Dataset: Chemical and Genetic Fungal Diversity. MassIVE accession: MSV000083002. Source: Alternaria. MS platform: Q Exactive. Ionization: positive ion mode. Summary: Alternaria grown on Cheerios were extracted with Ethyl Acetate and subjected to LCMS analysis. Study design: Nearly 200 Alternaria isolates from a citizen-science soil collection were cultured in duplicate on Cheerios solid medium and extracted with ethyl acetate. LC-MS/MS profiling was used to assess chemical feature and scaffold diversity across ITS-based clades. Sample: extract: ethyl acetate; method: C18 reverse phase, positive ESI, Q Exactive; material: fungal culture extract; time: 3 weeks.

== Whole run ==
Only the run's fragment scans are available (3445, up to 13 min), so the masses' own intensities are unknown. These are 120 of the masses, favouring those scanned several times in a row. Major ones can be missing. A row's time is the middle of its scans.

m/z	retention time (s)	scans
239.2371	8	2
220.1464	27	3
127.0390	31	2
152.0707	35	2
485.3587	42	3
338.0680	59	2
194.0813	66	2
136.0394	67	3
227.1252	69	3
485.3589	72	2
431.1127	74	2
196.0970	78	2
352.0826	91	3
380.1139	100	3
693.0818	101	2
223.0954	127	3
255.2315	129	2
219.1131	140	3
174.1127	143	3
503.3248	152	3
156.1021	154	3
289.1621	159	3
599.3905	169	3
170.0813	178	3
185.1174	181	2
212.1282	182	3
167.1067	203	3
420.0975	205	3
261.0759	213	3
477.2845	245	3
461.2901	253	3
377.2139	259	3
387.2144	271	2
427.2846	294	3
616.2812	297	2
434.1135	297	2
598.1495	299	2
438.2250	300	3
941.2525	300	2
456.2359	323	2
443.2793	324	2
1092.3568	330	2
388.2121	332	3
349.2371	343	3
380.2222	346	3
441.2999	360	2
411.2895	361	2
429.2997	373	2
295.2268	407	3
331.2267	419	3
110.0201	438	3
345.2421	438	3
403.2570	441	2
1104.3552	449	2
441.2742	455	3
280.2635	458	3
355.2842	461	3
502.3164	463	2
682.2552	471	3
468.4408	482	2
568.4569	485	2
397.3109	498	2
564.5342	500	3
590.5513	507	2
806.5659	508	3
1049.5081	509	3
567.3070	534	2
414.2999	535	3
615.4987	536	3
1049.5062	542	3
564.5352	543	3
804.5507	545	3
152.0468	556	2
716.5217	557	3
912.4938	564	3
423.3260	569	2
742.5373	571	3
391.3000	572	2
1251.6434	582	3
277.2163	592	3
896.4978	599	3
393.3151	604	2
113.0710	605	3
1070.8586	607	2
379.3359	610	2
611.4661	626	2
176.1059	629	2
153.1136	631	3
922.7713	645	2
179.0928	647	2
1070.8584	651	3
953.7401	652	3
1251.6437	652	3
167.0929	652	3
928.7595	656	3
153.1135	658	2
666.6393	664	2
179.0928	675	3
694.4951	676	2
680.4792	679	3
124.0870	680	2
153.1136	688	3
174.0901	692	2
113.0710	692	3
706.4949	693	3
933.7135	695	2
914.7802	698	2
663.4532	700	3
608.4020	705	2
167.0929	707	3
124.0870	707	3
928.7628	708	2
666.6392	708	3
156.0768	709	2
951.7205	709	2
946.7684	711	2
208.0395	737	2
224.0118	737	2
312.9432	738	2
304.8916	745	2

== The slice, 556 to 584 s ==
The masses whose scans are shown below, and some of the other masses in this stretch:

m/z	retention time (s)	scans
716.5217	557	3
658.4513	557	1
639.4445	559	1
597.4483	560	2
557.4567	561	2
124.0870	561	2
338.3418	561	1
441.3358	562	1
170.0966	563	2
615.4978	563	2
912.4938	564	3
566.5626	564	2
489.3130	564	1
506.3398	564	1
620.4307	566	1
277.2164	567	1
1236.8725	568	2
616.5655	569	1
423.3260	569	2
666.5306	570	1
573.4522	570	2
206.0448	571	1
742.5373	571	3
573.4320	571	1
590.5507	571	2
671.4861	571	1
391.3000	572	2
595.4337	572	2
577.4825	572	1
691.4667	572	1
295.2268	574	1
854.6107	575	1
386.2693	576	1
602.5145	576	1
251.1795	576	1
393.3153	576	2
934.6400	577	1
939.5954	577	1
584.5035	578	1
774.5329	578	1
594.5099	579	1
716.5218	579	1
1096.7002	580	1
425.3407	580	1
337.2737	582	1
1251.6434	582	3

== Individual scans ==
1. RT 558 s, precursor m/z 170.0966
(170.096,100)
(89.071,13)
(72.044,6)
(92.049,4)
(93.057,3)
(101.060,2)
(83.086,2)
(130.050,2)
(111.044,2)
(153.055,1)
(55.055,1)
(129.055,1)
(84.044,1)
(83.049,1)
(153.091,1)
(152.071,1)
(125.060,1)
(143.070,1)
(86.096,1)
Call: Ion formula C12H12N+; adduct and structure open.

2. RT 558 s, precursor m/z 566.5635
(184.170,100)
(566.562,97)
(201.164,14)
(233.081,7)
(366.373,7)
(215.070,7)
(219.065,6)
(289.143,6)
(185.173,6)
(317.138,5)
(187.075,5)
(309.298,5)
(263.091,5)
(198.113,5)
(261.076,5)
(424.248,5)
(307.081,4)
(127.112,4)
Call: Tentative composition C35H72N3O2+. Confidence 0.56.
Peaks:
  127.112 = C8H15O+
  184.170 = C11H22NO+
  201.164 = C15H21+
  366.373 = C24H48NO+
  566.562 = C35H72N3O2+ precursor

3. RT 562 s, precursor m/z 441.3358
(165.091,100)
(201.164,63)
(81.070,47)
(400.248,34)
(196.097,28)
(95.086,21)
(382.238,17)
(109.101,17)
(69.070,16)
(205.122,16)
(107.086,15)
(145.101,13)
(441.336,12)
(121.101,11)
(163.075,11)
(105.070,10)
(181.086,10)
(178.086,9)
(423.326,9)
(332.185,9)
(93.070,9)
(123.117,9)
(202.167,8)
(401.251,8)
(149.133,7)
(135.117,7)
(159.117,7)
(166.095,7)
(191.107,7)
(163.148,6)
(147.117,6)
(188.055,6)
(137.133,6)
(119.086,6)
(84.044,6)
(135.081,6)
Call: Tentatively Vatiquinone, CC(C)=CCCC(C)=CCCC(C)=CCCC(C)(O)CCC1=C(C)C(=O)C(C)=C(C)C1=O or a related isomer (C29H44O3, [M+H]+). Confidence 0.51. Likely class: Prenol lipids.
Peaks:
  69.070 = C5H9+
  81.070 = C6H9+
  93.070 = C7H9+
  95.086 = C7H11+
  105.070 = C8H9+
  107.086 = C8H11+
  109.101 = C8H13+
  119.086 = C9H11+
  121.101 = C9H13+
  123.117 = C9H15+
  135.081 = C9H11O+
  135.117 = C10H15+
  137.133 = C10H17+
  145.101 = C11H13+
  147.117 = C11H15+
  149.133 = C11H17+
  159.117 = C12H15+
  163.075 = C10H11O2+
  163.148 = C12H19+
  165.091 = C10H13O2+
  181.086 = C10H13O3+
  191.107 = C12H15O2+
  201.164 = C15H21+
  205.122 = C13H17O2+
  423.326 = C29H43O2+ loss of H2O
  441.336 = C29H45O3+ precursor
Structure candidates for C29H44O3 [M+H]+, most likely first:
  0.42 Vatiquinone, CC(C)=CCCC(C)=CCCC(C)=CCCC(C)(O)CCC1=C(C)C(=O)C(C)=C(C)C1=O
  0.06 13'-hydroxy-alpha-tocotrienol, CC(=CCCC(C)=CCCC(C)=CCCC1(C)CCc2c(C)c(O)c(C)c(C)c2O1)CO
  0.06 CC(C)=CCCC(C)=CCCC(C)=CCCC1(C)CCc2c(CO)c(O)c(C)c(C)c2O1
  0.46 other

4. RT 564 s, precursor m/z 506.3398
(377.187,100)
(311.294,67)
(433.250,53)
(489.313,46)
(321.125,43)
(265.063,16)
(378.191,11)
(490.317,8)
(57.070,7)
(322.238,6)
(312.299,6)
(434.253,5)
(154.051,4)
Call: Tentative composition C29H49NO4P+. Confidence 0.51.
Peaks:
  57.070 = C4H9+
  265.063 = C13H14O4P+
  321.125 = C17H22O4P+
  377.187 = C21H30O4P+
  433.250 = C25H38O4P+ loss of C4H11N
  489.313 = C29H46O4P+ loss of NH3

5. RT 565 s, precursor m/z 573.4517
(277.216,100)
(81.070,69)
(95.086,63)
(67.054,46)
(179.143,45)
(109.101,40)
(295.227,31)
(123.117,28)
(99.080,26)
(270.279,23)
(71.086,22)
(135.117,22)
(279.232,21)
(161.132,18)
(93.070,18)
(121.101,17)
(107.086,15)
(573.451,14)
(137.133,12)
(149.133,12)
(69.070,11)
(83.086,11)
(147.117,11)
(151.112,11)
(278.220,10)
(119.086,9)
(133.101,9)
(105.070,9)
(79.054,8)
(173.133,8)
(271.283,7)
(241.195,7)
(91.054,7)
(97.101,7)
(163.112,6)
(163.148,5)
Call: Tentative composition C36H61O5+. Confidence 0.55.
Peaks:
  67.054 = C5H7+
  69.070 = C5H9+
  71.086 = C5H11+
  79.054 = C6H7+
  81.070 = C6H9+
  83.086 = C6H11+
  91.054 = C7H7+
  93.070 = C7H9+
  95.086 = C7H11+
  97.101 = C7H13+
  99.080 = C6H11O+
  105.070 = C8H9+
  107.086 = C8H11+
  109.101 = C8H13+
  119.086 = C9H11+
  121.101 = C9H13+
  123.117 = C9H15+
  133.101 = C10H13+
  135.117 = C10H15+
  137.133 = C10H17+
  147.117 = C11H15+
  149.133 = C11H17+
  151.112 = C10H15O+
  161.132 = C12H17+
  163.112 = C11H15O+
  163.148 = C12H19+
  173.133 = C13H17+
  179.143 = C12H19O+
  241.195 = C18H25+
  277.216 = C18H29O2+
  279.232 = C18H31O2+
  295.227 = C18H31O3+
  573.451 = C36H61O5+ precursor

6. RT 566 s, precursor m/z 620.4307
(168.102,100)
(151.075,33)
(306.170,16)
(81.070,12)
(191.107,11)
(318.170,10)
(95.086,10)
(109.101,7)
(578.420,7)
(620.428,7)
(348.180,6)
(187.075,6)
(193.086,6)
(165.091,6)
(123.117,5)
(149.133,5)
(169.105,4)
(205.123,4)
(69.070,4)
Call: Tentative composition C39H58NO5+. Confidence 0.78.
Peaks:
  69.070 = C5H9+
  81.070 = C6H9+
  95.086 = C7H11+
  109.101 = C8H13+
  123.117 = C9H15+
  149.133 = C11H17+
  151.075 = C9H11O2+
  165.091 = C10H13O2+
  168.102 = C9H14NO2+
  187.075 = C12H11O2+
  191.107 = C12H15O2+
  193.086 = C11H13O3+
  205.123 = C13H17O2+
  306.170 = C17H24NO4+
  318.170 = C18H24NO4+
  348.180 = C19H26NO5+
  578.420 = C37H56NO4+ loss of C2H2O
  620.428 = C39H58NO5+ precursor

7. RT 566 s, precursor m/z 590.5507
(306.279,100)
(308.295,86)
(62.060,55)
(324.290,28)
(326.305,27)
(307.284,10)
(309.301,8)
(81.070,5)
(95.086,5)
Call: C38H72NO3+; most likely C38H71NO3 as [M+H]+. No structure assigned. Confidence 0.85.
Peaks:
  62.060 = C2H8NO+
  81.070 = C6H9+
  95.086 = C7H11+
  306.279 = C20H36NO+
  308.295 = C20H38NO+
  324.290 = C20H38NO2+
  326.305 = C20H40NO2+

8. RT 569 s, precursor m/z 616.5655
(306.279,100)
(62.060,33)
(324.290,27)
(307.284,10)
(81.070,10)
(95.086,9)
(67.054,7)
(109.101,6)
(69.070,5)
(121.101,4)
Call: Tentative composition C40H74NO3+. Confidence 0.56.
Peaks:
  62.060 = C2H8NO+
  67.054 = C5H7+
  69.070 = C5H9+
  81.070 = C6H9+
  95.086 = C7H11+
  109.101 = C8H13+
  121.101 = C9H13+
  306.279 = C20H36NO+
  324.290 = C20H38NO2+
Structure candidates for C40H73NO3 [M+H]+, most likely first:
  0.11 CCCCCC=CCC=CCCCCCCCC(=O)NCCOC(=O)CCCCCCCCCC=CCCCCCCCC (in silico)
  0.89 other

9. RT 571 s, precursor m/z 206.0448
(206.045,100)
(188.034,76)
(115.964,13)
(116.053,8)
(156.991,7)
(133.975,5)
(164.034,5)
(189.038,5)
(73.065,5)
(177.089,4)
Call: Tentative composition C10H8NO4+. Confidence 0.81.
Peaks:
  164.034 = C8H6NO3+ loss of C2H2O
  188.034 = C10H6NO3+ loss of H2O
  206.045 = C10H8NO4+ precursor

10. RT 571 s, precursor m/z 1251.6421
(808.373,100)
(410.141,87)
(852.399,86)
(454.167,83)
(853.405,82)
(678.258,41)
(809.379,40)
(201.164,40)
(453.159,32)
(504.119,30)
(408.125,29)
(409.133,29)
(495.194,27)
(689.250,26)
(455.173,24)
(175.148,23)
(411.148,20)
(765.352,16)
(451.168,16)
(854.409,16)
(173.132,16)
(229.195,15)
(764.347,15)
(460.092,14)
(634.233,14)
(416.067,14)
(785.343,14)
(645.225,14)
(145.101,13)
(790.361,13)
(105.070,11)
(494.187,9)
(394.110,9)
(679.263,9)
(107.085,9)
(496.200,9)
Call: Small ions: 173.132 C13H17+, 145.101 C11H13+, 107.085 C8H11+, 105.070 C8H9+.

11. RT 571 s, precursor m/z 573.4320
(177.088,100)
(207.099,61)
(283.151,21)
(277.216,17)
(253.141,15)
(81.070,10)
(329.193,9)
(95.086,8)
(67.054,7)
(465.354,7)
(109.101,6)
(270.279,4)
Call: Small ions: 109.101 C8H13+, 95.086 C7H11+, 81.070 C6H9+, 67.054 C5H7+.

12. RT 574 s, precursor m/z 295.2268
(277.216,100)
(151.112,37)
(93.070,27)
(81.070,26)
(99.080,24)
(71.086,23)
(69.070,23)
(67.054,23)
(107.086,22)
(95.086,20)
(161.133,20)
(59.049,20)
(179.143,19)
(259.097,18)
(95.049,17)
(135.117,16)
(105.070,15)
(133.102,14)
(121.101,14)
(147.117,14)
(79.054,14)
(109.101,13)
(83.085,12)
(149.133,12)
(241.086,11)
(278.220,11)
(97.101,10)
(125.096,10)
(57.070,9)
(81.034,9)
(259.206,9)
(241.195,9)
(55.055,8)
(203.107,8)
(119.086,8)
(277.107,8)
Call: A weak lead: FA 18:3;O, C18H30O3, [M+H]+. Confidence 0.55.
Peaks:
  55.055 = C4H7+
  57.070 = C4H9+
  59.049 = C3H7O+
  67.054 = C5H7+
  69.070 = C5H9+
  71.086 = C5H11+
  79.054 = C6H7+
  81.034 = C5H5O+
  81.070 = C6H9+
  83.085 = C6H11+
  93.070 = C7H9+
  95.049 = C6H7O+
  95.086 = C7H11+
  97.101 = C7H13+
  99.080 = C6H11O+
  105.070 = C8H9+
  107.086 = C8H11+
  109.101 = C8H13+
  119.086 = C9H11+
  121.101 = C9H13+
  125.096 = C8H13O+
  133.102 = C10H13+
  135.117 = C10H15+
  147.117 = C11H15+
  149.133 = C11H17+
  151.112 = C10H15O+
  161.133 = C12H17+
  179.143 = C12H19O+
  241.195 = C18H25+ loss of 3 H2O
  259.206 = C18H27O+ loss of 2 H2O
  277.216 = C18H29O2+ loss of H2O

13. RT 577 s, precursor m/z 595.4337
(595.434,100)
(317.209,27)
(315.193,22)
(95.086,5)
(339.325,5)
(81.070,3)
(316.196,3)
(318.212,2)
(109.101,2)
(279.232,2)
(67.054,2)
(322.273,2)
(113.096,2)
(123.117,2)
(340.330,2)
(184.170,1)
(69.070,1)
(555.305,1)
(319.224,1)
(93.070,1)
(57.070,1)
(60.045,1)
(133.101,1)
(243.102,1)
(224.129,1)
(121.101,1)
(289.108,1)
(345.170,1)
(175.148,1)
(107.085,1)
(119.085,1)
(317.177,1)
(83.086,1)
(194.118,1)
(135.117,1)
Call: Tentative composition C36H60NaO5+. Confidence 0.64.
Peaks:
  57.070 = C4H9+
  67.054 = C5H7+
  69.070 = C5H9+
  81.070 = C6H9+
  83.086 = C6H11+
  93.070 = C7H9+
  95.086 = C7H11+
  107.085 = C8H11+
  109.101 = C8H13+
  113.096 = C7H13O+
  119.085 = C9H11+
  121.101 = C9H13+
  123.117 = C9H15+
  133.101 = C10H13+
  135.117 = C10H15+
  175.148 = C13H19+
  243.102 = C15H15O3+
  279.232 = C18H31O2+
  315.193 = C18H28NaO3+
  317.209 = C18H30NaO3+
  319.224 = C18H32NaO3+
  339.325 = C22H43O2+
  595.434 = C36H60NaO5+ precursor

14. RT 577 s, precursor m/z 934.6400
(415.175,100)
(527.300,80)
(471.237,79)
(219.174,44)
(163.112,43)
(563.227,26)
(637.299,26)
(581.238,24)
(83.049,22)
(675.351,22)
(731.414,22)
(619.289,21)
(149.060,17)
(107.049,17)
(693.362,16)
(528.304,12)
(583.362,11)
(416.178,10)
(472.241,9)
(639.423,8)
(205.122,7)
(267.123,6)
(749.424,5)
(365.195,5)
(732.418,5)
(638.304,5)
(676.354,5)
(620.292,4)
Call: [M+NH4]+ of C56H84O10, probably CC(C)(C)c1cc(CCC(=O)OCC(CO)(COC(=O)CCc2cc(C(C)(C)C)c(O)c(C(C)(C)C)c2)COC(=O)CCc2cc(C(C)(C)C)c(O)c(C(C)(C)C)c2)cc(C(C)(C)C)c1O. Confidence 0.75.
Peaks:
  83.049 = C5H7O+
  107.049 = C7H7O+ hydroxybenzyl
  149.060 = C9H9O2+
  163.112 = C11H15O+
  205.122 = C13H17O2+
  219.174 = C15H23O+ (*Cc1cc(C(C)(C)C)c(O)c(C(C)(C)C)c1)
  267.123 = C14H19O5+
  365.195 = C20H29O6+
  415.175 = C23H27O7+
  471.237 = C27H35O7+
  527.300 = C31H43O7+
  581.238 = C32H37O10+
  583.362 = C35H51O7+
  637.299 = C36H45O10+
  693.362 = C40H53O10+
Structure candidates for C56H84O10 [M+NH4]+, most likely first:
  0.75 CC(C)(C)c1cc(CCC(=O)OCC(CO)(COC(=O)CCc2cc(C(C)(C)C)c(O)c(C(C)(C)C)c2)COC(=O)CCc2cc(C(C)(C)C)c(O)c(C(C)(C)C)c2)cc(C(C)(C)C)c1O
  0.25 other

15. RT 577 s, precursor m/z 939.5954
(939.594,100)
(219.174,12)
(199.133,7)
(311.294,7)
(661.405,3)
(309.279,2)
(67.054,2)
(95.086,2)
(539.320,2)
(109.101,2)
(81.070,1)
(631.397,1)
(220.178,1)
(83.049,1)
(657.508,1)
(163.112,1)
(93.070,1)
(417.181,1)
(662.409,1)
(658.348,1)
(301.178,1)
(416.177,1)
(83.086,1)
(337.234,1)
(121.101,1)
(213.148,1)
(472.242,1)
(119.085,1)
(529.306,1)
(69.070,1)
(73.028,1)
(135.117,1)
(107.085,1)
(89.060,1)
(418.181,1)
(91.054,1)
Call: Comes out with scan 14, and the two masses fit one molecule, C56H84O10, as [M+NH4]+ there and [M+Na]+ here. Tentatively CC(C)(C)c1cc(CCC(=O)OCC(CO)(COC(=O)CCc2cc(C(C)(C)C)c(O)c(C(C)(C)C)c2)COC(=O)CCc2cc(C(C)(C)C)c(O)c(C(C)(C)C)c2)cc(C(C)(C)C)c1O (C56H84O10, [M+Na]+). Confidence 0.54.
Peaks:
  67.054 = C5H7+
  69.070 = C5H9+
  73.028 = C3H5O2+
  81.070 = C6H9+
  83.049 = C5H7O+
  83.086 = C6H11+
  91.054 = C7H7+
  93.070 = C7H9+
  95.086 = C7H11+
  107.085 = C8H11+
  109.101 = C8H13+
  119.085 = C9H11+
  121.101 = C9H13+
  135.117 = C10H15+
  163.112 = C11H15O+
  199.133 = C11H19O3+
  213.148 = C12H21O3+
  219.174 = C15H23O+
  301.178 = C17H26NaO3+
  309.279 = C20H37O2+
  311.294 = C20H39O2+
  337.234 = C18H34NaO4+
  417.181 = C28H26NaO2+
  539.320 = C27H48NaO9+
  631.397 = C38H56NaO6+
  939.594 = C56H84NaO10+ precursor
Structure candidates for C56H84O10 [M+Na]+, most likely first:
  0.54 CC(C)(C)c1cc(CCC(=O)OCC(CO)(COC(=O)CCc2cc(C(C)(C)C)c(O)c(C(C)(C)C)c2)COC(=O)CCc2cc(C(C)(C)C)c(O)c(C(C)(C)C)c2)cc(C(C)(C)C)c1O
  0.46 other

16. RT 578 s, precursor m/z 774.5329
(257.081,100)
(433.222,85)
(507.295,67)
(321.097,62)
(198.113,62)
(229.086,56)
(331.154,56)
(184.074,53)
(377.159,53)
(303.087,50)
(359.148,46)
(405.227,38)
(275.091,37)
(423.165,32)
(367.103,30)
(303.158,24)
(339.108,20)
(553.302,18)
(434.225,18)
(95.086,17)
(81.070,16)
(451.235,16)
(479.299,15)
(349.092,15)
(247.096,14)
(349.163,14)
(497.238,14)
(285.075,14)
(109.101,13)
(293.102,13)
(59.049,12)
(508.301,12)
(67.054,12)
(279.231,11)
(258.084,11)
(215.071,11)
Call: Small ions: 109.101 C8H13+, 95.086 C7H11+, 81.070 C6H9+, 67.054 C5H7+, 59.049 C3H7O+.

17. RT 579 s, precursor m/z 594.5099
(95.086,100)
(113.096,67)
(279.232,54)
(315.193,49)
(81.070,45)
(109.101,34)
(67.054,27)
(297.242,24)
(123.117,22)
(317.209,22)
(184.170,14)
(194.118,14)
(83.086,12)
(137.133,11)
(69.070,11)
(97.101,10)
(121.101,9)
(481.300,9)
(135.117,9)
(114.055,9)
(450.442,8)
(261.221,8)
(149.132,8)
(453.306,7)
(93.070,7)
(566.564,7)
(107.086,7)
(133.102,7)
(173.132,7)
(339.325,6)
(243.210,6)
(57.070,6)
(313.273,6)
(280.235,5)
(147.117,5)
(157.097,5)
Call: A weak lead: FA 36:4;O3, C36H64O5, [M+NH4]+. Confidence 0.52.
Peaks:
  57.070 = C4H9+
  67.054 = C5H7+
  69.070 = C5H9+
  81.070 = C6H9+
  83.086 = C6H11+
  93.070 = C7H9+
  95.086 = C7H11+
  97.101 = C7H13+
  107.086 = C8H11+
  109.101 = C8H13+
  113.096 = C7H13O+
  121.101 = C9H13+
  123.117 = C9H15+
  133.102 = C10H13+
  135.117 = C10H15+
  137.133 = C10H17+
  147.117 = C11H15+
  149.132 = C11H17+
  173.132 = C13H17+
  184.170 = C11H22NO+
  194.118 = C11H16NO2+
  243.210 = C18H27+
  261.221 = C18H29O+
  279.232 = C18H31O2+
  297.242 = C18H33O3+
  313.273 = C19H37O3+
  339.325 = C22H43O2+

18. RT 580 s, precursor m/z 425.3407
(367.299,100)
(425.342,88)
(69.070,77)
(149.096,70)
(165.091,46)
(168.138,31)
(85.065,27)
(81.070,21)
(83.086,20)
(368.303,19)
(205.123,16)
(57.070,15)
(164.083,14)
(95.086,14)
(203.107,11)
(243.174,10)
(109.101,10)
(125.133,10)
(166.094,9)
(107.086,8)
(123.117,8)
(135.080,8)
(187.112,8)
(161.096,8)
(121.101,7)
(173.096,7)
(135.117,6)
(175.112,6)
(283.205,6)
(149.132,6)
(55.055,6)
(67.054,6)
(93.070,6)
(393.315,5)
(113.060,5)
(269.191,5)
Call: C29H45O2+; most likely C29H44O2 as [M+H]+. No structure assigned. Confidence 0.77.
Peaks:
  55.055 = C4H7+
  57.070 = C4H9+
  67.054 = C5H7+
  69.070 = C5H9+
  81.070 = C6H9+
  83.086 = C6H11+
  85.065 = C5H9O+
  93.070 = C7H9+
  95.086 = C7H11+
  107.086 = C8H11+
  109.101 = C8H13+
  113.060 = C6H9O2+
  121.101 = C9H13+
  123.117 = C9H15+
  125.133 = C9H17+
  135.080 = C9H11O+
  135.117 = C10H15+
  149.096 = C10H13O+
  149.132 = C11H17+
  161.096 = C11H13O+
  164.083 = C10H12O2+•
  165.091 = C10H13O2+
  173.096 = C12H13O+
  175.112 = C12H15O+
  187.112 = C13H15O+
  203.107 = C13H15O2+
  205.123 = C13H17O2+
  243.174 = C17H23O+
  269.191 = C19H25O+
  283.205 = C20H27O+
  367.299 = C26H39O+ loss of C3H6O
  393.315 = C28H41O+ loss of CH4O
  425.342 = C29H45O2+ precursor
Structure candidates for C29H44O2 [M+H]+, most likely first:
  0.23 alpha-Tocotrienol, CC(C)=CCCC(C)=CCCC(C)=CCCC1(C)CCc2c(C)c(O)c(C)c(C)c2O1
  0.77 other

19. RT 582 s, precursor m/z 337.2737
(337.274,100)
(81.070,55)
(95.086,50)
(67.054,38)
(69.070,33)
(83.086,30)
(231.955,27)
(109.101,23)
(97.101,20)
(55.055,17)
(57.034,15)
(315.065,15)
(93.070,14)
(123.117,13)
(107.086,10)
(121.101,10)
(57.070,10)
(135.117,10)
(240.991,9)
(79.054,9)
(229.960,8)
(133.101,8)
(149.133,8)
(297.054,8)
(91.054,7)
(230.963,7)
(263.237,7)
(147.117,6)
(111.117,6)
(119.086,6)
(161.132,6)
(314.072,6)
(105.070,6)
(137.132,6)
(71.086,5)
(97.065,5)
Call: A weak lead: MG 18:2, C21H38O4, [M+H-H2O]+. Confidence 0.69.
Peaks:
  55.055 = C4H7+
  57.034 = C3H5O+
  57.070 = C4H9+
  67.054 = C5H7+
  69.070 = C5H9+
  71.086 = C5H11+
  79.054 = C6H7+
  81.070 = C6H9+
  83.086 = C6H11+
  91.054 = C7H7+
  93.070 = C7H9+
  95.086 = C7H11+
  97.065 = C6H9O+
  97.101 = C7H13+
  105.070 = C8H9+
  107.086 = C8H11+
  109.101 = C8H13+
  111.117 = C8H15+
  119.086 = C9H11+
  121.101 = C9H13+
  123.117 = C9H15+
  133.101 = C10H13+
  135.117 = C10H15+
  137.132 = C10H17+
  147.117 = C11H15+
  149.133 = C11H17+
  161.132 = C12H17+
  263.237 = C18H31O+ loss of C3H6O2
  337.274 = C21H37O3+ precursor

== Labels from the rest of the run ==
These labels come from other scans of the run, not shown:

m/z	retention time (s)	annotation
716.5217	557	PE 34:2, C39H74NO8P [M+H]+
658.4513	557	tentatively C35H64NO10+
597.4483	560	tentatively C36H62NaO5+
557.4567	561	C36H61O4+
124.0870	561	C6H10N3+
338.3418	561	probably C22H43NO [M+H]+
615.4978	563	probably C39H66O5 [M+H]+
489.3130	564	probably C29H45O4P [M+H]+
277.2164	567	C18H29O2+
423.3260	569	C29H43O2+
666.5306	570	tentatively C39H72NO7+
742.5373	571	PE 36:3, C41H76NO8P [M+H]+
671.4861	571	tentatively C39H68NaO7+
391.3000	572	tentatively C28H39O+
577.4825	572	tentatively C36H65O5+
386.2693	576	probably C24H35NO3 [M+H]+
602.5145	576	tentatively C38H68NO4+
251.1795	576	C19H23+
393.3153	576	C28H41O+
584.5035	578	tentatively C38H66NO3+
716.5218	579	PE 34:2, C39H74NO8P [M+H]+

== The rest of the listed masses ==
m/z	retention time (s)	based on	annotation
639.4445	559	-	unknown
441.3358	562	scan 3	tentatively Vatiquinone or an isomer, C29H44O3 [M+H]+
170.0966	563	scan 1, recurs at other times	probably C12H12N+ (perhaps background, or a peak's tail)
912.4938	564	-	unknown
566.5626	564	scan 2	tentatively C35H72N3O2+
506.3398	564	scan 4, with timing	probably [M+NH4]+ of the molecule that gives 489.3130 (C29H45O4P)
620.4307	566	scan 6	tentatively C39H58NO5+
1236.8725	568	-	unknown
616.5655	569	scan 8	tentatively C40H74NO3+
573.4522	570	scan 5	tentatively C36H61O5+
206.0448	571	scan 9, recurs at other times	tentatively C10H8NO4+ (perhaps background, or a peak's tail)
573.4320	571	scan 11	unknown
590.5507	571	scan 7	probably C38H71NO3 [M+H]+
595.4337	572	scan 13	tentatively C36H60NaO5+
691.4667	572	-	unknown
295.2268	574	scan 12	tentatively FA 18:3;O, C18H30O3 [M+H]+
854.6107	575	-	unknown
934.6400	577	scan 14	likely CC(C)(C)c1cc(CCC(=O)OCC(CO)(COC(=O)CCc2cc(C(C)(C)C)c(O)c(C(C)(C)C)c2)COC(=O)CCc2cc(C(C)(C)C)c(O)c(C(C)(C)C)c2)cc(C(C)(C)C)c1O, C56H84O10 [M+NH4]+, usually a lab contaminant
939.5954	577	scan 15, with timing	probably [M+Na]+ of the molecule that gives 934.6400 (C56H84O10), usually a lab contaminant
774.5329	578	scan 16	unknown
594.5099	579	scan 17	tentatively FA 36:4;O3, C36H64O5 [M+NH4]+
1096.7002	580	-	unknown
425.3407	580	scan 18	probably C29H44O2 [M+H]+
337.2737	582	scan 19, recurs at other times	tentatively MG 18:2, C21H38O4 [M+H-H2O]+ (perhaps background, or a peak's tail)
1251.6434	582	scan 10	unknown

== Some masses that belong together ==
- At 564 s, 2 masses probably come from one molecule, C29H45O4P: 489.3130 [M+H]+ and 506.3398 [M+NH4]+.
- At 577 s, 2 masses probably come from one molecule, likely CC(C)(C)c1cc(CCC(=O)OCC(CO)(COC(=O)CCc2cc(C(C)(C)C)c(O)c(C(C)(C)C)c2)COC(=O)CCc2cc(C(C)(C)C)c(O)c(C(C)(C)C)c2)cc(C(C)(C)C)c1O (C56H84O10), usually a lab contaminant: 934.6400 [M+NH4]+ and 939.5954 [M+Na]+.